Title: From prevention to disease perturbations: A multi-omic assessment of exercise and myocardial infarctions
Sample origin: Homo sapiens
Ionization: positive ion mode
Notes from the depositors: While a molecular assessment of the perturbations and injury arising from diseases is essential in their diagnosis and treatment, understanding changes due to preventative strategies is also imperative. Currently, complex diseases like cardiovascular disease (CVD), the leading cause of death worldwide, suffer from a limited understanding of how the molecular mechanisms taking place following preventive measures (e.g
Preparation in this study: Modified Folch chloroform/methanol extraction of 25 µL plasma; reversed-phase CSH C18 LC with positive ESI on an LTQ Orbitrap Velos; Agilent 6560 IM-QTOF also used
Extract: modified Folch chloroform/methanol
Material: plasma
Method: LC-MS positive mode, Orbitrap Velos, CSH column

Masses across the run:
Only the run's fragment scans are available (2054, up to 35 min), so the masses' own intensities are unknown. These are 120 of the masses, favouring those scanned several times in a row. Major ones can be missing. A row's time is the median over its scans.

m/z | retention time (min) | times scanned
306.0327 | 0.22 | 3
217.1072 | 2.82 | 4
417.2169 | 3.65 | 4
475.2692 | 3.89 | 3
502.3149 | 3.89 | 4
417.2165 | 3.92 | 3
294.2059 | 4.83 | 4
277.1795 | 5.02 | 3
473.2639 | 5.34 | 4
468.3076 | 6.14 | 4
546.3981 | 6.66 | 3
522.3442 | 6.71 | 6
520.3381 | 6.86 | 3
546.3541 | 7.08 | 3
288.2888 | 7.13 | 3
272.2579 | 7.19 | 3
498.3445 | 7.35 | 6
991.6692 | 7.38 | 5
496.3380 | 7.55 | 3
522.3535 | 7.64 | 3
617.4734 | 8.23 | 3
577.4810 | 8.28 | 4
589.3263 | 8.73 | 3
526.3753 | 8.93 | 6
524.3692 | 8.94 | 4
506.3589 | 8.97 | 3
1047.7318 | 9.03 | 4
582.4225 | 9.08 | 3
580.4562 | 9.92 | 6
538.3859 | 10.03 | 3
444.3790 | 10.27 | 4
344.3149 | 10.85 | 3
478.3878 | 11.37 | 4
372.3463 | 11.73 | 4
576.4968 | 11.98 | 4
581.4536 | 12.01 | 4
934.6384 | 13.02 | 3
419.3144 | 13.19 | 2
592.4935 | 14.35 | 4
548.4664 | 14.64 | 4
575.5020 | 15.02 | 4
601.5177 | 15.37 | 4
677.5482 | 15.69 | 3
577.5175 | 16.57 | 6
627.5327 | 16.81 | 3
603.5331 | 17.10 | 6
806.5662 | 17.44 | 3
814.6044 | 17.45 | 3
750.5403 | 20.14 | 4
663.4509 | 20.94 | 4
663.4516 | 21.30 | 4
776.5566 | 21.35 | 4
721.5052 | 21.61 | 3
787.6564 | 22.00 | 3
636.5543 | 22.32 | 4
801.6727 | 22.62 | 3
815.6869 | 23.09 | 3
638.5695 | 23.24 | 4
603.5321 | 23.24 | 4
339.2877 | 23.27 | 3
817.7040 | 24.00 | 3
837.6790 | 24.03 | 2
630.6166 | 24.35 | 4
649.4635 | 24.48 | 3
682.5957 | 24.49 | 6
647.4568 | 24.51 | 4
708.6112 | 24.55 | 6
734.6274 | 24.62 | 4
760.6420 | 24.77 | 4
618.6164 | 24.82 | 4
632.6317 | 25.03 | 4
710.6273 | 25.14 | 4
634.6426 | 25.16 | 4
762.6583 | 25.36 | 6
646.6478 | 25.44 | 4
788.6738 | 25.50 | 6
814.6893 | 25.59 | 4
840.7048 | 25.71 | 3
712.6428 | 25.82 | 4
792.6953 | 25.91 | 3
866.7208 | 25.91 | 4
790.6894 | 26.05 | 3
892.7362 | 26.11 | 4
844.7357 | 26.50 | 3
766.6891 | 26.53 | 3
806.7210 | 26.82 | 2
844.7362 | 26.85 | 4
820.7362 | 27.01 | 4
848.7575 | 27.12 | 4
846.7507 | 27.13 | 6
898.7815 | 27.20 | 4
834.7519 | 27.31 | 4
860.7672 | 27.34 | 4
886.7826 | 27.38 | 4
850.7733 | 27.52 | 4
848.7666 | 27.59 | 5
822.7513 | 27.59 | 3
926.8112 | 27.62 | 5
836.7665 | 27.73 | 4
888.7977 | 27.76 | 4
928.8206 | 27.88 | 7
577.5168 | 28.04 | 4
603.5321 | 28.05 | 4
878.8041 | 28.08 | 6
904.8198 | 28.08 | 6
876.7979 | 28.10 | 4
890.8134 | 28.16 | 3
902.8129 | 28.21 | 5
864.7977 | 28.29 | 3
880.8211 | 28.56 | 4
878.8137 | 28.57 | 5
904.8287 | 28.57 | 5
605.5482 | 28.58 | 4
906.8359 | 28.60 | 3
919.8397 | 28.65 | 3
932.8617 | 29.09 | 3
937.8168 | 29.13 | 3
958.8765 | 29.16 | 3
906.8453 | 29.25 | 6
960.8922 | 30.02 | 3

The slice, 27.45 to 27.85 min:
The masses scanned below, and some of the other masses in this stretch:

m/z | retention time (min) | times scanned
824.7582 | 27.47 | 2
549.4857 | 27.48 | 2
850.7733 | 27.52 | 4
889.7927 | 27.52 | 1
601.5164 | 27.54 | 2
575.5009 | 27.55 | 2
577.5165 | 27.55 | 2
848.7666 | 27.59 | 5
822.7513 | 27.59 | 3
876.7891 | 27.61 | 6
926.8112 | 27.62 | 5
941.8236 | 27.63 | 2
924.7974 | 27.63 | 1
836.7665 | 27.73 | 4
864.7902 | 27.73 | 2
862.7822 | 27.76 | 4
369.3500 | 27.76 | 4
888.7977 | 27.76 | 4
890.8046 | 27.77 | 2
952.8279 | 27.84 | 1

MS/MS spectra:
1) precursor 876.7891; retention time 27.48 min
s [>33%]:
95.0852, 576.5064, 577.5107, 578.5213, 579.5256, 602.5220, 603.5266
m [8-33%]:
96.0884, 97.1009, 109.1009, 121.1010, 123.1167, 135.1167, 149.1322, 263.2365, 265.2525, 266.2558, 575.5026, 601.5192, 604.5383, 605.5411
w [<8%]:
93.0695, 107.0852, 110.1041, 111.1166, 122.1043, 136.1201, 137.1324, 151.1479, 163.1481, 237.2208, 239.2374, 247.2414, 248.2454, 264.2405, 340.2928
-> Composition C55H104NO6+; not identified further. The selected precursor is its M+2 isotope peak.

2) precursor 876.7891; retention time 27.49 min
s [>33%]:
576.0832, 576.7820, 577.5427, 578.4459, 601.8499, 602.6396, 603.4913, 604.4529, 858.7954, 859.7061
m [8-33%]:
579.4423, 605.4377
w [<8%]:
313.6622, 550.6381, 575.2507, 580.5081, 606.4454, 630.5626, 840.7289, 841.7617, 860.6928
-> Best ion formula, uncertain: C55H104NO6+. The selected precursor is its M+2 isotope peak.

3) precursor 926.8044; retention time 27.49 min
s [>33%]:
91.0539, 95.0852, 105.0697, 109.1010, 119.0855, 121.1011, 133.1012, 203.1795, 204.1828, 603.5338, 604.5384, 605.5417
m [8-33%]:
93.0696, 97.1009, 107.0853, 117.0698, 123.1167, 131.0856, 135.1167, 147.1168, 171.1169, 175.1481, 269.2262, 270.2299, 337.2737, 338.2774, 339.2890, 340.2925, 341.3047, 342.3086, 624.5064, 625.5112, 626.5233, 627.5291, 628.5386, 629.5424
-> Best ion formula, uncertain: C59H106NO6+. Confidence 0.84. Likely class: Glycerolipids. The selected precursor is its M+2 isotope peak.

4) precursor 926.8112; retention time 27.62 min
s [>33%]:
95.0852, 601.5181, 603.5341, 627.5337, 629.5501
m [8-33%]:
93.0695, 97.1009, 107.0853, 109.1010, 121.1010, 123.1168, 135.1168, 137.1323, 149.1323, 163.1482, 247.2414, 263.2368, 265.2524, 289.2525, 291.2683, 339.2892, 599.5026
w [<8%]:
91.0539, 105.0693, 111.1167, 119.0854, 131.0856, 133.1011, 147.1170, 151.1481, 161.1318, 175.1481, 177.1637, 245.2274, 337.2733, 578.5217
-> Lipid: TG 56:5 (C59H104O6, [M+NH4]+).
Peak formulas, by exact mass: 629.5501 = C41H73O4+; 627.5337 = C41H71O4+; 603.5341 = C39H71O4+; 601.5181 = C39H69O4+; 599.5026 = C39H67O4+; 339.2892 = C21H39O3+; 337.2733 = C21H37O3+; 291.2683 = C20H35O+; 289.2525 = C20H33O+; 265.2524 = C18H33O+; 263.2368 = C18H31O+; 247.2414 = C18H31+; 177.1637 = C13H21+; 175.1481 = C13H19+; 163.1482 = C12H19+; 161.1318 = C12H17+; 151.1481 = C11H19+; 149.1323 = C11H17+; 147.1170 = C11H15+; 137.1323 = C10H17+; 135.1168 = C10H15+; 133.1011 = C10H13+; 131.0856 = C10H11+; 123.1168 = C9H15+; 121.1010 = C9H13+; 119.0854 = C9H11+; 111.1167 = C8H15+; 109.1010 = C8H13+; 107.0853 = C8H11+; 105.0693 = C8H9+; 97.1009 = C7H13+; 95.0852 = C7H11+; 93.0695 = C7H9+; 91.0539 = C7H7+

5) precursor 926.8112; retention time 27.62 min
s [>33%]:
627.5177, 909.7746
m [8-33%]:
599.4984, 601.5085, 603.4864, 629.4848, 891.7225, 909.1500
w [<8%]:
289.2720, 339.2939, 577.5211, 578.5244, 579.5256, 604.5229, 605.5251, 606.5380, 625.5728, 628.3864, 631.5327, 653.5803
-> Best ion formula, uncertain: C59H108NO6+. A better scan would help confirm this.

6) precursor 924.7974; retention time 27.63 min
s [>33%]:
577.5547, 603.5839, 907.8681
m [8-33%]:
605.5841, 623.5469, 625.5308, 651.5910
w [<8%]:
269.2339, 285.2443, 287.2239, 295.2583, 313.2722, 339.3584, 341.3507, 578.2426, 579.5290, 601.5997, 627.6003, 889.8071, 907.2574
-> Best ion formula, uncertain: C59H106NO6+.
Peak formulas, by exact mass: 651.5910 = C41H79O5+; 605.5841 = C40H77O3+; 603.5839 = C44H75+; 577.5547 = C38H73O3+; 313.2722 = C19H37O3+

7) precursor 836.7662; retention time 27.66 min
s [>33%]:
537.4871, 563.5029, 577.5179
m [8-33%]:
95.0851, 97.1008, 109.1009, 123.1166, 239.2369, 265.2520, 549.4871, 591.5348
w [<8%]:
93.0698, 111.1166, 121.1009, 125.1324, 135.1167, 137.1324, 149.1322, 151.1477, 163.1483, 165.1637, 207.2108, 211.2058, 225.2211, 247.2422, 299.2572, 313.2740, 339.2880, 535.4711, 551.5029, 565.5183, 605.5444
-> Lipid: TG 49:1 (C52H98O6, [M+NH4]+).
Peak formulas, by exact mass: 591.5348 = C38H71O4+; 577.5179 = C37H69O4+; 565.5183 = C36H69O4+; 563.5029 = C36H67O4+; 549.4871 = C35H65O4+; 537.4871 = C34H65O4+; 265.2520 = C18H33O+; 247.2422 = C18H31+; 239.2369 = C16H31O+; 137.1324 = C10H17+; 135.1167 = C10H15+; 123.1166 = C9H15+; 111.1166 = C8H15+; 109.1009 = C8H13+; 97.1008 = C7H13+; 95.0851 = C7H11+

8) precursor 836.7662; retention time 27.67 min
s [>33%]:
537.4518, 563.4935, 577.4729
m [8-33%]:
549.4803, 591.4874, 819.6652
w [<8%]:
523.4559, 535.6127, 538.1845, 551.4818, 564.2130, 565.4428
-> Composition C52H102NO6+; not identified further. A better scan would help confirm this.

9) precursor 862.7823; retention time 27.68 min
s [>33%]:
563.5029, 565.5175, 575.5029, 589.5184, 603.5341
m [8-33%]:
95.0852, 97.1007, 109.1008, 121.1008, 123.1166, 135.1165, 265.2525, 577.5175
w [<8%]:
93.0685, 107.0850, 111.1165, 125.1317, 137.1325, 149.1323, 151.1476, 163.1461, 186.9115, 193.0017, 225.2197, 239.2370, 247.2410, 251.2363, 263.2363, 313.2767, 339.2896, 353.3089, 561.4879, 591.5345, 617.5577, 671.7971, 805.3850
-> triacylglycerol; TG 51:2; C54H100O6; [M+NH4]+. Sum composition; the individual chains are not resolved.
Peak formulas, by exact mass: 603.5341 = C39H71O4+; 591.5345 = C38H71O4+; 589.5184 = C38H69O4+; 577.5175 = C37H69O4+; 575.5029 = C37H67O4+; 565.5175 = C36H69O4+; 563.5029 = C36H67O4+; 561.4879 = C36H65O4+; 265.2525 = C18H33O+; 263.2363 = C18H31O+; 239.2370 = C16H31O+; 151.1476 = C11H19+; 149.1323 = C11H17+; 137.1325 = C10H17+; 135.1165 = C10H15+; 123.1166 = C9H15+; 121.1008 = C9H13+; 111.1165 = C8H15+; 109.1008 = C8H13+; 97.1007 = C7H13+; 95.0852 = C7H11+

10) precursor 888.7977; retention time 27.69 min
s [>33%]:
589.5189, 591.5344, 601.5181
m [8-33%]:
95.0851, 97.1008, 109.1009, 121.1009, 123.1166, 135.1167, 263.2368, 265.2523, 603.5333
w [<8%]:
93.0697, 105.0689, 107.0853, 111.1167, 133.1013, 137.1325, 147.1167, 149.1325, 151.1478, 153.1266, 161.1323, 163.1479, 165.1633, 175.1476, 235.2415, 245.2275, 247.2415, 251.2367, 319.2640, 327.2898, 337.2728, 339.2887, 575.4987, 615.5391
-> triacylglycerol; TG 53:3; C56H102O6; [M+NH4]+.
Peak formulas, by exact mass: 603.5333 = C39H71O4+; 601.5181 = C39H69O4+; 591.5344 = C38H71O4+; 589.5189 = C38H69O4+; 339.2887 = C21H39O3+; 327.2898 = C20H39O3+; 265.2523 = C18H33O+; 263.2368 = C18H31O+; 247.2415 = C18H31+; 151.1478 = C11H19+; 149.1325 = C11H17+; 137.1325 = C10H17+; 135.1167 = C10H15+; 123.1166 = C9H15+; 121.1009 = C9H13+; 111.1167 = C8H15+; 109.1009 = C8H13+; 97.1008 = C7H13+; 95.0851 = C7H11+

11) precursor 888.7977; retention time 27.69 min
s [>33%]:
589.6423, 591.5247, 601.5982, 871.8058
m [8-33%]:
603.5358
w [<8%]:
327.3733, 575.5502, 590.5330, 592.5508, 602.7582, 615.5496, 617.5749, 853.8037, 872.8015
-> Composition C56H106NO6+; not identified further. A better scan would help confirm this.

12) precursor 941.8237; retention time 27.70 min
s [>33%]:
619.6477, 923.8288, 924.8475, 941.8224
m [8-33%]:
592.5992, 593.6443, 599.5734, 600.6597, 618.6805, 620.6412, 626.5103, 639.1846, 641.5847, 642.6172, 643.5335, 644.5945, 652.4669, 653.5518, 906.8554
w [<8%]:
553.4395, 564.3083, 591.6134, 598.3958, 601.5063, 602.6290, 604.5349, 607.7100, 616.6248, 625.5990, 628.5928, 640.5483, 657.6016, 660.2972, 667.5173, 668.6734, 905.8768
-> Best ion formula, uncertain: C59H109N2O6+. This ion alone may not settle the call.

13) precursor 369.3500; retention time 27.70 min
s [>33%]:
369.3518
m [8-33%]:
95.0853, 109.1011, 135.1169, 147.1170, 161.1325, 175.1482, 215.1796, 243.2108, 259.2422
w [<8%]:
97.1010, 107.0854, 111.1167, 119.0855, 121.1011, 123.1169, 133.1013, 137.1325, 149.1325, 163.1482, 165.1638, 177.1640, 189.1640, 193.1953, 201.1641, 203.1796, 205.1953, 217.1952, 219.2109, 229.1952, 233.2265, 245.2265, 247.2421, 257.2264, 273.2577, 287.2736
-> Composition C27H45+; not identified further. Confidence 1.00. Likely class: Steroids and steroid derivatives.
Peak formulas, by exact mass: 369.3518 = C27H45+ precursor; 287.2736 = C21H35+ (loss of C6H10); 273.2577 = C20H33+ (loss of C7H12); 259.2422 = C19H31+ (loss of C8H14); 257.2264 = C19H29+ (loss of C8H16); 247.2421 = C18H31+ (loss of C9H14); 245.2265 = C18H29+ (loss of C9H16); 243.2108 = C18H27+ (loss of C9H18); 233.2265 = C17H29+ (loss of C10H16); 229.1952 = C17H25+ (loss of C10H20); 219.2109 = C16H27+ (loss of C11H18); 217.1952 = C16H25+ (loss of C11H20); 215.1796 = C16H23+ (loss of C11H22); 205.1953 = C15H25+ (loss of C12H20); 203.1796 = C15H23+ (loss of C12H22); 201.1641 = C15H21+ (loss of C12H24); 193.1953 = C14H25+ (loss of C13H20); 189.1640 = C14H21+ (loss of C13H24); 177.1640 = C13H21+ (loss of C14H24); 175.1482 = C13H19+ (loss of C14H26); 165.1638 = C12H21+; 163.1482 = C12H19+; 161.1325 = C12H17+; 149.1325 = C11H17+; 147.1170 = C11H15+; 137.1325 = C10H17+; 135.1169 = C10H15+; 133.1013 = C10H13+; 123.1169 = C9H15+; 121.1011 = C9H13+; 119.0855 = C9H11+; 111.1167 = C8H15+; 109.1011 = C8H13+; 107.0854 = C8H11+; 97.1010 = C7H13+; 95.0853 = C7H11+

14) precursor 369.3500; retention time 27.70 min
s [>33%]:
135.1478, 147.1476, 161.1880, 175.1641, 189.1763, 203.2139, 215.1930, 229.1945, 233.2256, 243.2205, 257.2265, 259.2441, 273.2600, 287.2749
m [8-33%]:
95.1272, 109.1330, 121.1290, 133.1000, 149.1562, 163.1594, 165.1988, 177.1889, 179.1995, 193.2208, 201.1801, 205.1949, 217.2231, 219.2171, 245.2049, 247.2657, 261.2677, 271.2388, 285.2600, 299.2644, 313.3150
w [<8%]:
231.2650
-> Composition C27H45+; not identified further. A better scan would help confirm this. Some main peaks are unassigned, so the spectrum may be mixed.

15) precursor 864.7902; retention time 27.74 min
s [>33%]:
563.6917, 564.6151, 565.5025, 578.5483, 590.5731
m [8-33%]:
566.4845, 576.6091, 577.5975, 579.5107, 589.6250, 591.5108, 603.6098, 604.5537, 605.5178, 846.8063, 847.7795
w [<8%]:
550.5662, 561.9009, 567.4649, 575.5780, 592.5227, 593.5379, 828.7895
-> Best ion formula, uncertain: C54H104NO6+. The selected precursor is its M+2 isotope peak.

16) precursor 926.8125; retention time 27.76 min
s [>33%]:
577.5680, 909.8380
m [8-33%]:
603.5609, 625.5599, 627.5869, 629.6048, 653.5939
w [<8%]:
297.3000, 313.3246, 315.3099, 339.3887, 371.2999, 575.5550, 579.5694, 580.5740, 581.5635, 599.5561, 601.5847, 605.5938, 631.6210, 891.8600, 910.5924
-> Best ion formula, uncertain: C59H108NO6+. A better scan would help confirm this.

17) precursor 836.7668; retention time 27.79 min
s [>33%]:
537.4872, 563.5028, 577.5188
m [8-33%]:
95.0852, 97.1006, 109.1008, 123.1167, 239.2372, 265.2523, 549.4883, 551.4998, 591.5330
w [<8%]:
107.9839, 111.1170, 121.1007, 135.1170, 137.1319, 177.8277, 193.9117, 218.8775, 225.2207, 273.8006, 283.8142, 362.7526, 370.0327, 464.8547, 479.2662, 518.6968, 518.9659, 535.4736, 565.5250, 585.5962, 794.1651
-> Level 3: TG 49:1 | C52H98O6 | [M+NH4]+.
Peak formulas, by exact mass: 591.5330 = C38H71O4+; 577.5188 = C37H69O4+; 563.5028 = C36H67O4+; 549.4883 = C35H65O4+; 537.4872 = C34H65O4+; 535.4736 = C34H63O4+; 265.2523 = C18H33O+; 239.2372 = C16H31O+; 225.2207 = C15H29O+; 137.1319 = C10H17+; 135.1170 = C10H15+; 123.1167 = C9H15+; 121.1007 = C9H13+; 109.1008 = C8H13+; 97.1006 = C7H13+; 95.0852 = C7H11+

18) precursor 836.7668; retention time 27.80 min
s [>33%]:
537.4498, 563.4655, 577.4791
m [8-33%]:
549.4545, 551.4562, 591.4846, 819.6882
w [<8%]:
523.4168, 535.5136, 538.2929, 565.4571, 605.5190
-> Composition C52H102NO6+; not identified further. A better scan would help confirm this. Some main peaks are unassigned, so the spectrum may be mixed.

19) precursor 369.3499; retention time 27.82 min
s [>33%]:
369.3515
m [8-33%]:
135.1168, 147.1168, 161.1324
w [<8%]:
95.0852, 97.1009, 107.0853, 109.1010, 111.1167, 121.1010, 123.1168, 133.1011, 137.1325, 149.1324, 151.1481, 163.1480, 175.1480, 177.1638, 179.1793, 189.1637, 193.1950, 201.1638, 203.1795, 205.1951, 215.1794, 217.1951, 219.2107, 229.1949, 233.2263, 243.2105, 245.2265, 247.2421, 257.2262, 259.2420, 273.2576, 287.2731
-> Composition C27H45+; not identified further. Confidence 1.00. Likely class: Steroids and steroid derivatives.
Peak formulas, by exact mass: 369.3515 = C27H45+ precursor; 287.2731 = C21H35+ (loss of C6H10); 273.2576 = C20H33+ (loss of C7H12); 259.2420 = C19H31+ (loss of C8H14); 257.2262 = C19H29+ (loss of C8H16); 247.2421 = C18H31+ (loss of C9H14); 245.2265 = C18H29+ (loss of C9H16); 243.2105 = C18H27+ (loss of C9H18); 233.2263 = C17H29+ (loss of C10H16); 229.1949 = C17H25+ (loss of C10H20); 219.2107 = C16H27+ (loss of C11H18); 217.1951 = C16H25+ (loss of C11H20); 215.1794 = C16H23+ (loss of C11H22); 205.1951 = C15H25+ (loss of C12H20); 203.1795 = C15H23+ (loss of C12H22); 201.1638 = C15H21+ (loss of C12H24); 193.1950 = C14H25+ (loss of C13H20); 189.1637 = C14H21+ (loss of C13H24); 179.1793 = C13H23+ (loss of C14H22); 177.1638 = C13H21+ (loss of C14H24); 175.1480 = C13H19+ (loss of C14H26); 163.1480 = C12H19+; 161.1324 = C12H17+; 151.1481 = C11H19+; 149.1324 = C11H17+; 147.1168 = C11H15+; 137.1325 = C10H17+; 135.1168 = C10H15+; 133.1011 = C10H13+; 123.1168 = C9H15+; 121.1010 = C9H13+; 111.1167 = C8H15+; 109.1010 = C8H13+; 107.0853 = C8H11+; 97.1009 = C7H13+; 95.0852 = C7H11+

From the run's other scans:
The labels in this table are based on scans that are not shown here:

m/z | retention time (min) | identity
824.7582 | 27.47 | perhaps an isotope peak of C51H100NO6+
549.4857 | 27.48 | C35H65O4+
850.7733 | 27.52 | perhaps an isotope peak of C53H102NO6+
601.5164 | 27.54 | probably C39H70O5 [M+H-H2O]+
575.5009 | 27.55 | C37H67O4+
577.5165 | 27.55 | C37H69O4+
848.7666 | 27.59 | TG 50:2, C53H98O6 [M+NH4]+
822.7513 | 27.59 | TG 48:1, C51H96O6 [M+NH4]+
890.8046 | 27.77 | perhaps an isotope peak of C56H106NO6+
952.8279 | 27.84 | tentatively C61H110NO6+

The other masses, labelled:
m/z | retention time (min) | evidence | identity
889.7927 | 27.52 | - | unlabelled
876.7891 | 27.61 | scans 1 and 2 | perhaps an isotope peak of C55H104NO6+
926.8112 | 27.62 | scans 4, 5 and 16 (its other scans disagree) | TG 56:5, C59H104O6 [M+NH4]+
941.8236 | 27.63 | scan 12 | tentatively C59H109N2O6+
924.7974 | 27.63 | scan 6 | tentatively C59H106NO6+
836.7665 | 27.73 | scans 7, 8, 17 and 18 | TG 49:1, C52H98O6 [M+NH4]+
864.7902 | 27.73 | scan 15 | perhaps an isotope peak of C54H104NO6+
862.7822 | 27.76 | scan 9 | TG 51:2, C54H100O6 [M+NH4]+
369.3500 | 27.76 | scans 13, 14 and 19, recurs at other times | C27H45+ (perhaps background, or a peak's tail)
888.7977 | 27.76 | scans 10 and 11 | TG 53:3, C56H102O6 [M+NH4]+